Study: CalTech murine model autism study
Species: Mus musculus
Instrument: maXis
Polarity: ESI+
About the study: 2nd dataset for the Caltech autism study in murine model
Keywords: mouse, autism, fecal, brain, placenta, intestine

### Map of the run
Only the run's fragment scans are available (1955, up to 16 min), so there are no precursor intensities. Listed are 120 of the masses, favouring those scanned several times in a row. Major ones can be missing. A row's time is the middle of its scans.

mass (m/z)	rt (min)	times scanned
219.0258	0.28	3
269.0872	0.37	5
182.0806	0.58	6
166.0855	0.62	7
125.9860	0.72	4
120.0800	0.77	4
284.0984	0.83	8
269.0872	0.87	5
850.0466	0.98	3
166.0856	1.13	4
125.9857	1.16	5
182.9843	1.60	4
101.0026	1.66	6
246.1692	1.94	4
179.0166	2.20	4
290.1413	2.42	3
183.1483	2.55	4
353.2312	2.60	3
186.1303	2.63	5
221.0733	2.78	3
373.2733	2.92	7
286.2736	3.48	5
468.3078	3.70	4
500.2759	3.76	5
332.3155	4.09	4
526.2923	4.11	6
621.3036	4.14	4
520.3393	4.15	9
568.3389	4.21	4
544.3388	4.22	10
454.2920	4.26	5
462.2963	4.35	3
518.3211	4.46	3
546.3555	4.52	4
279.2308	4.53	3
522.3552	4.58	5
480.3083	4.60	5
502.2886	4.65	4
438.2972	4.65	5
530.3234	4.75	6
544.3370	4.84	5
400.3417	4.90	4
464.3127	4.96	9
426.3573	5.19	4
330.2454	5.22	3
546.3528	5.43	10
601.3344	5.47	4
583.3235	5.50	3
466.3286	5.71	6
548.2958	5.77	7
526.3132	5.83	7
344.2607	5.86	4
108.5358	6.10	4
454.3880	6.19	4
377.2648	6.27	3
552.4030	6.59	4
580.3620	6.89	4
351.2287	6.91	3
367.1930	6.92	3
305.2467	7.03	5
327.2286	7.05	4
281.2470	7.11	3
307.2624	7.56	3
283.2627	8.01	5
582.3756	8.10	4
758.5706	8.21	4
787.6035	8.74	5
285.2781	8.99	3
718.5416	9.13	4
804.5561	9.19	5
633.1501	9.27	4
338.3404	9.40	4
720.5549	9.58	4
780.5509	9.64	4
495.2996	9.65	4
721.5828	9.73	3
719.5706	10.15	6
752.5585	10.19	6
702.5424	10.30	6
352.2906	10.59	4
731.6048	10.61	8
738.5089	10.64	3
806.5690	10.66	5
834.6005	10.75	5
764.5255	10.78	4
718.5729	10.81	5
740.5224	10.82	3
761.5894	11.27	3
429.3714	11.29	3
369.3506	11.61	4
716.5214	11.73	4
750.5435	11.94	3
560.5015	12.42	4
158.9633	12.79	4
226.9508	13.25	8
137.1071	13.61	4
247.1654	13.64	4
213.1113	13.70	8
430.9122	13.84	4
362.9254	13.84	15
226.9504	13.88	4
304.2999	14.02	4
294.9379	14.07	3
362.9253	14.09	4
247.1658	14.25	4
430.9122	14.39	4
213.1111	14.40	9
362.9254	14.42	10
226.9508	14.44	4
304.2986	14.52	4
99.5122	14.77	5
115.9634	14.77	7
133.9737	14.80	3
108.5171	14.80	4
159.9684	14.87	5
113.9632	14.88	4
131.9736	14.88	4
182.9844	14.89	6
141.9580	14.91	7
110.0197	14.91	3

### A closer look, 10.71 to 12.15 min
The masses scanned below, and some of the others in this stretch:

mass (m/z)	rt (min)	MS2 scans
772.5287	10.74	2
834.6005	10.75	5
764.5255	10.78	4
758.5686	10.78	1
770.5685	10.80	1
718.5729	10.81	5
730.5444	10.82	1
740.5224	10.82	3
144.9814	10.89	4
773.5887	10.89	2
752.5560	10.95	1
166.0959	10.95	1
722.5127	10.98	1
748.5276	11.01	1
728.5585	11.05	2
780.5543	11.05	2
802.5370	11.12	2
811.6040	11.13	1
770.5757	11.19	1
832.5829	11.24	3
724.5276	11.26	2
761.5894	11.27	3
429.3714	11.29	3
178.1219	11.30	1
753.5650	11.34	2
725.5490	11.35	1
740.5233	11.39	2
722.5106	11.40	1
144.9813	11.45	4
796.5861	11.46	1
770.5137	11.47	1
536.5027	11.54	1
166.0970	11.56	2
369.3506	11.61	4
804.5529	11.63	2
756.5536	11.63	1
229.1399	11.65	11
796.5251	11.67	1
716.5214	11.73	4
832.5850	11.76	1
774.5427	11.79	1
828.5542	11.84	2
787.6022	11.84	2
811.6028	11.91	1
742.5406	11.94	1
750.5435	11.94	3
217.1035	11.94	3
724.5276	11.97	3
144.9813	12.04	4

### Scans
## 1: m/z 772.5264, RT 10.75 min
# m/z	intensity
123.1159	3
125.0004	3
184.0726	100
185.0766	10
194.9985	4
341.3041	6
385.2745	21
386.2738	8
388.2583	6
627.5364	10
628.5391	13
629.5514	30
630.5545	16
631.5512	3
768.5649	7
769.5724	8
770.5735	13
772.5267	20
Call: Tentative composition C45H75NO7P+. Likely class: Glycerophospholipids.
Peak assignments: 184.0726 C5H15NO4P+; 341.3041 C21H41O3+; 388.2583 C20H39NO4P+; 628.5391 C41H72O4+•; 772.5267 precursor

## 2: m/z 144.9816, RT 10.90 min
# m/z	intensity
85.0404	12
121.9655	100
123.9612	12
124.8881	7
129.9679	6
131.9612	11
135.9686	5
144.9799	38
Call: Likely inorganic or metal-containing ion.

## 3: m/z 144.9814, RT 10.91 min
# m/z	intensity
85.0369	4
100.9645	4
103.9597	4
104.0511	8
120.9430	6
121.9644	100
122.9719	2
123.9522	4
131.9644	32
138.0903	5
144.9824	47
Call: Likely inorganic or metal-containing ion.

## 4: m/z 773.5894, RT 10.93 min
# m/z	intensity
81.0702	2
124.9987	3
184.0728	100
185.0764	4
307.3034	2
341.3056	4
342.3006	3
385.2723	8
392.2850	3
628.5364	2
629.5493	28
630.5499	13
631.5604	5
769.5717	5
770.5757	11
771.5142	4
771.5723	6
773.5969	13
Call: Tentative composition C43H83NO8P+.

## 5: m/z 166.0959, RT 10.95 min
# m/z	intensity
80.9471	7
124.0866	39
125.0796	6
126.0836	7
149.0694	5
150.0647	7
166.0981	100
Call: Losses from the precursor: NH3 to 149.0694. Small ions: 124.0866 C6H10N3+. No confident formula. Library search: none.

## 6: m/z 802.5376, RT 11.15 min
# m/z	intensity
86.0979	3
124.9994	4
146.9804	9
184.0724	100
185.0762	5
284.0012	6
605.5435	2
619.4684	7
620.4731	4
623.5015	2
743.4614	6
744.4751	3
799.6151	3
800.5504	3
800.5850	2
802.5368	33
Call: Tentative composition C44H78NNaO8P+. Likely class: Glycerophospholipids. This scan alone may not settle the call.
Peak assignments: 146.9804 C2H5NaO4P+; 620.4731 C35H68NNaO4P+; 743.4614 C41H69NaO8P+; 802.5368 precursor

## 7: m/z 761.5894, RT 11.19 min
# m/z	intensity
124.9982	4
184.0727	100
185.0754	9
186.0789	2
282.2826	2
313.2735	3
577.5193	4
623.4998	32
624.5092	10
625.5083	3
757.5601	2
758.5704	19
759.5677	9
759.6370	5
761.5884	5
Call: Tentatively the lipid PC 34:1 (C42H82NO8P, [M+H]+). What was isolated is the M+1 isotope of that ion.

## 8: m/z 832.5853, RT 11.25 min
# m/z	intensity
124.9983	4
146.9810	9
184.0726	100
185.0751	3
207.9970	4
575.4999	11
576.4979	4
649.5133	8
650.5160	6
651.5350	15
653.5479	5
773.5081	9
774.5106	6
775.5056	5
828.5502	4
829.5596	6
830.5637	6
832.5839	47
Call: Likely the lipid PC 40:7 (C48H82NO8P, [M+H]+).
Peak assignments: 184.0726 C5H15NO4P+; 575.4999 C37H67O4+; 649.5133 C36H74O7P+; 773.5081 C45H74O8P+; 832.5839 precursor

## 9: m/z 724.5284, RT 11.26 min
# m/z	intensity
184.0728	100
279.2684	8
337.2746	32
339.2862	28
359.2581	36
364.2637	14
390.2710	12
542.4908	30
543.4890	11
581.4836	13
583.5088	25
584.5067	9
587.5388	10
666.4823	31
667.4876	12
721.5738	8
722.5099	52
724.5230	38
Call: Tentative composition C41H75NO7P+. Likely class: Glycerophospholipids.
Peak assignments: 184.0728 C5H15NO4P+; 279.2684 C19H35O+; 359.2581 C23H35O3+; 364.2637 C25H34NO+; 542.4908 C36H64NO2+; 583.5088 C39H67O3+; 587.5388 C39H71O3+; 666.4823 C38H69NO6P+; 724.5230 precursor

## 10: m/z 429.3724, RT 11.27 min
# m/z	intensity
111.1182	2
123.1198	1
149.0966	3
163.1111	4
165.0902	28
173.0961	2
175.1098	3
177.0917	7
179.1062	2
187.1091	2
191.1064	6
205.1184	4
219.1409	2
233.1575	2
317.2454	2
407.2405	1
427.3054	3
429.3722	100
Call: Ion formula C29H49O2+; adduct and structure open. This scan alone may not settle the call.
Peak assignments: 149.0966 C10H13O+; 163.1111 C11H15O+; 165.0902 C10H13O2+; 173.0961 C12H13O+; 179.1062 C11H15O2+; 191.1064 C12H15O2+; 317.2454 C21H33O2+; 429.3722 precursor

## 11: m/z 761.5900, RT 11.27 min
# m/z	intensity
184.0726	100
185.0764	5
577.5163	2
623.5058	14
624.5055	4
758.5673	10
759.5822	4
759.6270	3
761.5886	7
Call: Likely the lipid PC 34:1 (C42H82NO8P, [M+H]+). What was isolated is the M+1 isotope of that ion.

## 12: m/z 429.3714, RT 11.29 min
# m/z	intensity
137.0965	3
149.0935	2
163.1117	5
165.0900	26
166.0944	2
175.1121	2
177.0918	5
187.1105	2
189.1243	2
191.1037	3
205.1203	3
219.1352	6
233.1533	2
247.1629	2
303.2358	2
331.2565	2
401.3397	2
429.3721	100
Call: Ion formula C29H49O2+; adduct and structure open. This scan alone may not settle the call.
Peak assignments: 137.0965 C9H13O+; 163.1117 C11H15O+; 165.0900 C10H13O2+; 175.1121 C12H15O+; 187.1105 C13H15O+; 233.1533 C15H21O2+; 401.3397 C27H45O2+; 429.3721 precursor

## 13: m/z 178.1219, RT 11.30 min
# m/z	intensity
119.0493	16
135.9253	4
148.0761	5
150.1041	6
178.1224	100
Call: C11H16NO+; most likely C11H15NO as [M+H]+. No structure assigned.
Peak assignments: 119.0493 C8H7O+; 148.0761 C9H10NO+; 150.1041 C10H14O+•; 178.1224 precursor

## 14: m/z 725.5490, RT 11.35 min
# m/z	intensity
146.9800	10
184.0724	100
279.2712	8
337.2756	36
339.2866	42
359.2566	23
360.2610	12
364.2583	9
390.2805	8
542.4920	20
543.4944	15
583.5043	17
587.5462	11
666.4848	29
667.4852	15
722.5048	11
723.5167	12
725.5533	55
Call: No confident formula. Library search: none.

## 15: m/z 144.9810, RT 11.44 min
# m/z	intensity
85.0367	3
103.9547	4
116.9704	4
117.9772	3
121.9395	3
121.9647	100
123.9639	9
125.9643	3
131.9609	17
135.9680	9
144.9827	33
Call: Likely inorganic or metal-containing ion.

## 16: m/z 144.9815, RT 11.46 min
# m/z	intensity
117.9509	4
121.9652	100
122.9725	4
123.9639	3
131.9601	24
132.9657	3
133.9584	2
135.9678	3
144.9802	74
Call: Likely inorganic or metal-containing ion.

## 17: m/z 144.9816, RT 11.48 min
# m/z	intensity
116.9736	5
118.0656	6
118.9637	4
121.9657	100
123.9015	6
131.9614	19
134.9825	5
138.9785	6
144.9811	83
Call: Likely inorganic or metal-containing ion.

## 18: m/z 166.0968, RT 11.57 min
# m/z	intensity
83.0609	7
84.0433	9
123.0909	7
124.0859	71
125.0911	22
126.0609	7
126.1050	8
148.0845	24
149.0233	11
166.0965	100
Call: C8H12N3O+; most likely C8H11N3O as [M+H]+. No structure assigned. Likely class: Organonitrogen compounds. This scan alone may not settle the call.
Peak assignments: 83.0609 C4H7N2+; 84.0433 C4H6NO+; 123.0909 C7H11N2+; 124.0859 C6H10N3+; 166.0965 precursor

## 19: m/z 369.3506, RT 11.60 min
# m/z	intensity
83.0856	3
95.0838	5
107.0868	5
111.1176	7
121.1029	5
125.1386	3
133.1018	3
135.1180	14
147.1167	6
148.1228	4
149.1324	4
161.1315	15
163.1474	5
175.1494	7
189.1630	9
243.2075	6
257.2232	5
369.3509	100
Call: Ion formula C27H45+; adduct and structure open.

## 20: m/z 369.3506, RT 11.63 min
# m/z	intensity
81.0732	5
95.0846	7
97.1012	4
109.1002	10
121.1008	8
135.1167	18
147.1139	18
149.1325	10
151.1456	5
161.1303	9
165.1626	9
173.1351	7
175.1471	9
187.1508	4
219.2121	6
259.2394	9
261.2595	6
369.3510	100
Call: Small ions: 165.1626 C12H21+, 149.1325 C11H17+, 135.1167 C10H15+, 121.1008 C9H13+, 109.1002 C8H13+, 97.1012 C7H13+, 95.0846 C7H11+. No confident formula. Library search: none.

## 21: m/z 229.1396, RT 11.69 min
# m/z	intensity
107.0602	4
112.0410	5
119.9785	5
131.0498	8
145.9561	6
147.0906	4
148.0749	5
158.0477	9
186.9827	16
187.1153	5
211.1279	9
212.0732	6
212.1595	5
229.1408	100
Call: Losses from the precursor: H2O to 211.1279. Small ions: 147.0906 C9H11N2+. No confident formula. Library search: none.

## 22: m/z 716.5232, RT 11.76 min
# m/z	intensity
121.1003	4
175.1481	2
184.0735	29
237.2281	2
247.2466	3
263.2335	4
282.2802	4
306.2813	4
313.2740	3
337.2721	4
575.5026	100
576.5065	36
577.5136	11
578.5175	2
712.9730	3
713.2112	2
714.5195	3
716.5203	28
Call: Ion formula C39H75NO8P+; adduct and structure open. Likely class: Glycerophospholipids. This scan alone may not settle the call.
Peak assignments: 184.0735 C5H15NO4P+; 575.5026 C37H67O4+; 716.5203 precursor

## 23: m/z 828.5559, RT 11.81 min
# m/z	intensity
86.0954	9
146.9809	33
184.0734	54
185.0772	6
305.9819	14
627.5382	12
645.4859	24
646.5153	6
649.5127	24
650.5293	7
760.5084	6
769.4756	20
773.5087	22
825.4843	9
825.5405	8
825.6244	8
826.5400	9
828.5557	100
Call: Tentatively the lipid PC 40:9 (C48H78NO8P, [M+H]+). This scan alone may not settle the call.
Peak assignments: 86.0954 C5H12N+; 184.0734 C5H15NO4P+; 650.5293 C46H68NO+; 769.4756 C45H70O8P+; 773.5087 C45H74O8P+; 828.5557 precursor

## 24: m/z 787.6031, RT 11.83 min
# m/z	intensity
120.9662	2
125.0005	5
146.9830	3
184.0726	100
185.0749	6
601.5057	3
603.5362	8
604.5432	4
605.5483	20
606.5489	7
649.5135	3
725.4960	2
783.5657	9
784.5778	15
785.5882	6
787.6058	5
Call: Ion formula C44H85NO8P+; adduct and structure open. Likely class: Glycerophospholipids. What was isolated is the M+1 isotope of that ion.

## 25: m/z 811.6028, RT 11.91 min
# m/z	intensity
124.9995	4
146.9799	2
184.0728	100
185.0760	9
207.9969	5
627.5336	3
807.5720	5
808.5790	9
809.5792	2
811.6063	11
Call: [M+H]+ of PC 38:4, C46H84NO8P. What was isolated is the M+1 isotope of that ion.

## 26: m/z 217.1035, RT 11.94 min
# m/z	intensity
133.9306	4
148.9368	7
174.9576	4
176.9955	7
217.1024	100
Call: Likely inorganic or metal-containing ion. This scan alone may not settle the call.

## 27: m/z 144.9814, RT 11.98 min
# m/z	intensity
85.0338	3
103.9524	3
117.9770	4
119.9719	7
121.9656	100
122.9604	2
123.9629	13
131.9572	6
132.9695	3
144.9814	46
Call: Likely inorganic or metal-containing ion.

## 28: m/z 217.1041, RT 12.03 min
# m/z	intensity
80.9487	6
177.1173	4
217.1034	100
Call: Likely inorganic or metal-containing ion. This scan alone may not settle the call.

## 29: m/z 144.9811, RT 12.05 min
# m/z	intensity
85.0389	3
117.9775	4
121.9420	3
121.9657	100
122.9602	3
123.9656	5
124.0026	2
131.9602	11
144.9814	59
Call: Likely inorganic or metal-containing ion.

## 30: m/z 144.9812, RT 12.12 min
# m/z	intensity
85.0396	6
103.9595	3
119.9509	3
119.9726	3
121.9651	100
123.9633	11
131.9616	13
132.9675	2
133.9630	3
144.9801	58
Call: Likely inorganic or metal-containing ion.

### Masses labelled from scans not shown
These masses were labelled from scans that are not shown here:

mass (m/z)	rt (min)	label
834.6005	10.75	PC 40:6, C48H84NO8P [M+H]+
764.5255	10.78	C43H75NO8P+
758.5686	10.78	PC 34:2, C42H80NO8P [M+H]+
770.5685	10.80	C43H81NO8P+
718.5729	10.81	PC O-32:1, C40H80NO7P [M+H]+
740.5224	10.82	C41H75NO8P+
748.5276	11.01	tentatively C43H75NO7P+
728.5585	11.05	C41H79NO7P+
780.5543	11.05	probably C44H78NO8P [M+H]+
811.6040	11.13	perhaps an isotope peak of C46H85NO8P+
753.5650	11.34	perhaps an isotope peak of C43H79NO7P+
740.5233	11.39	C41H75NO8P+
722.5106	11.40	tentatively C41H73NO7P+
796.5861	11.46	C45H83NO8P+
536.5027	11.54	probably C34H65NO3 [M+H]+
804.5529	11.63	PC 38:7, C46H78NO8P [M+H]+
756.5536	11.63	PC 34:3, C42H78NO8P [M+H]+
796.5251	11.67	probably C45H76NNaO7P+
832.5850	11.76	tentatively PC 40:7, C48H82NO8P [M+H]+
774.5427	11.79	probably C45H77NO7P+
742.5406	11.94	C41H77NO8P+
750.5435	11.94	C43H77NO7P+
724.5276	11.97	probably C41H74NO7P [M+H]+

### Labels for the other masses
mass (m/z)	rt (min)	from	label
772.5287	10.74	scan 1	tentatively C45H75NO7P+
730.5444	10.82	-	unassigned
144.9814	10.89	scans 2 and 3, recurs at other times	probably an inorganic or metal-containing ion (perhaps background, or a peak's tail)
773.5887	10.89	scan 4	perhaps an isotope peak of C43H83NO8P+
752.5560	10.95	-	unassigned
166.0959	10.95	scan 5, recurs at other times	unassigned (perhaps background, or a peak's tail)
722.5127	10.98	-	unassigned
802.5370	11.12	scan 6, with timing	probably [M+Na]+ of the molecule that gives 780.5543 (C44H78NO8P)
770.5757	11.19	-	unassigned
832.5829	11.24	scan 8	likely PC 40:7, C48H82NO8P [M+H]+
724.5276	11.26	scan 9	tentatively C41H75NO7P+
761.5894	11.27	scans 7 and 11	perhaps an isotope peak of C42H83NO8P+
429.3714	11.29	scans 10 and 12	probably C29H49O2+
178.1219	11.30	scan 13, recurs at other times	probably C11H15NO [M+H]+ (perhaps background, or a peak's tail)
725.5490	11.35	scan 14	unassigned
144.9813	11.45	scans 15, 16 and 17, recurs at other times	probably an inorganic or metal-containing ion (perhaps background, or a peak's tail)
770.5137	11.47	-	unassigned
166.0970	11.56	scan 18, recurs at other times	probably C8H11N3O [M+H]+ (perhaps background, or a peak's tail)
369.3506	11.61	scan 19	probably C27H45+
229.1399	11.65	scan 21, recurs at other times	unassigned (perhaps background, or a peak's tail)
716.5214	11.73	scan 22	probably C39H75NO8P+
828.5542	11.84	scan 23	tentatively PC 40:9, C48H78NO8P [M+H]+
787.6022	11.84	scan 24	perhaps an isotope peak of C44H85NO8P+
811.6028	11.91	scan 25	perhaps an isotope peak of C46H85NO8P+
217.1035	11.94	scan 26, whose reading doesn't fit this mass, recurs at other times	unassigned (perhaps background, or a peak's tail)
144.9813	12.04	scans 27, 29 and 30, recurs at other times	probably an inorganic or metal-containing ion (perhaps background, or a peak's tail)

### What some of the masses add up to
- At 11.05 min, 2 masses probably come from one molecule, C44H78NO8P: 780.5543 [M+H]+ and 802.5370 [M+Na]+.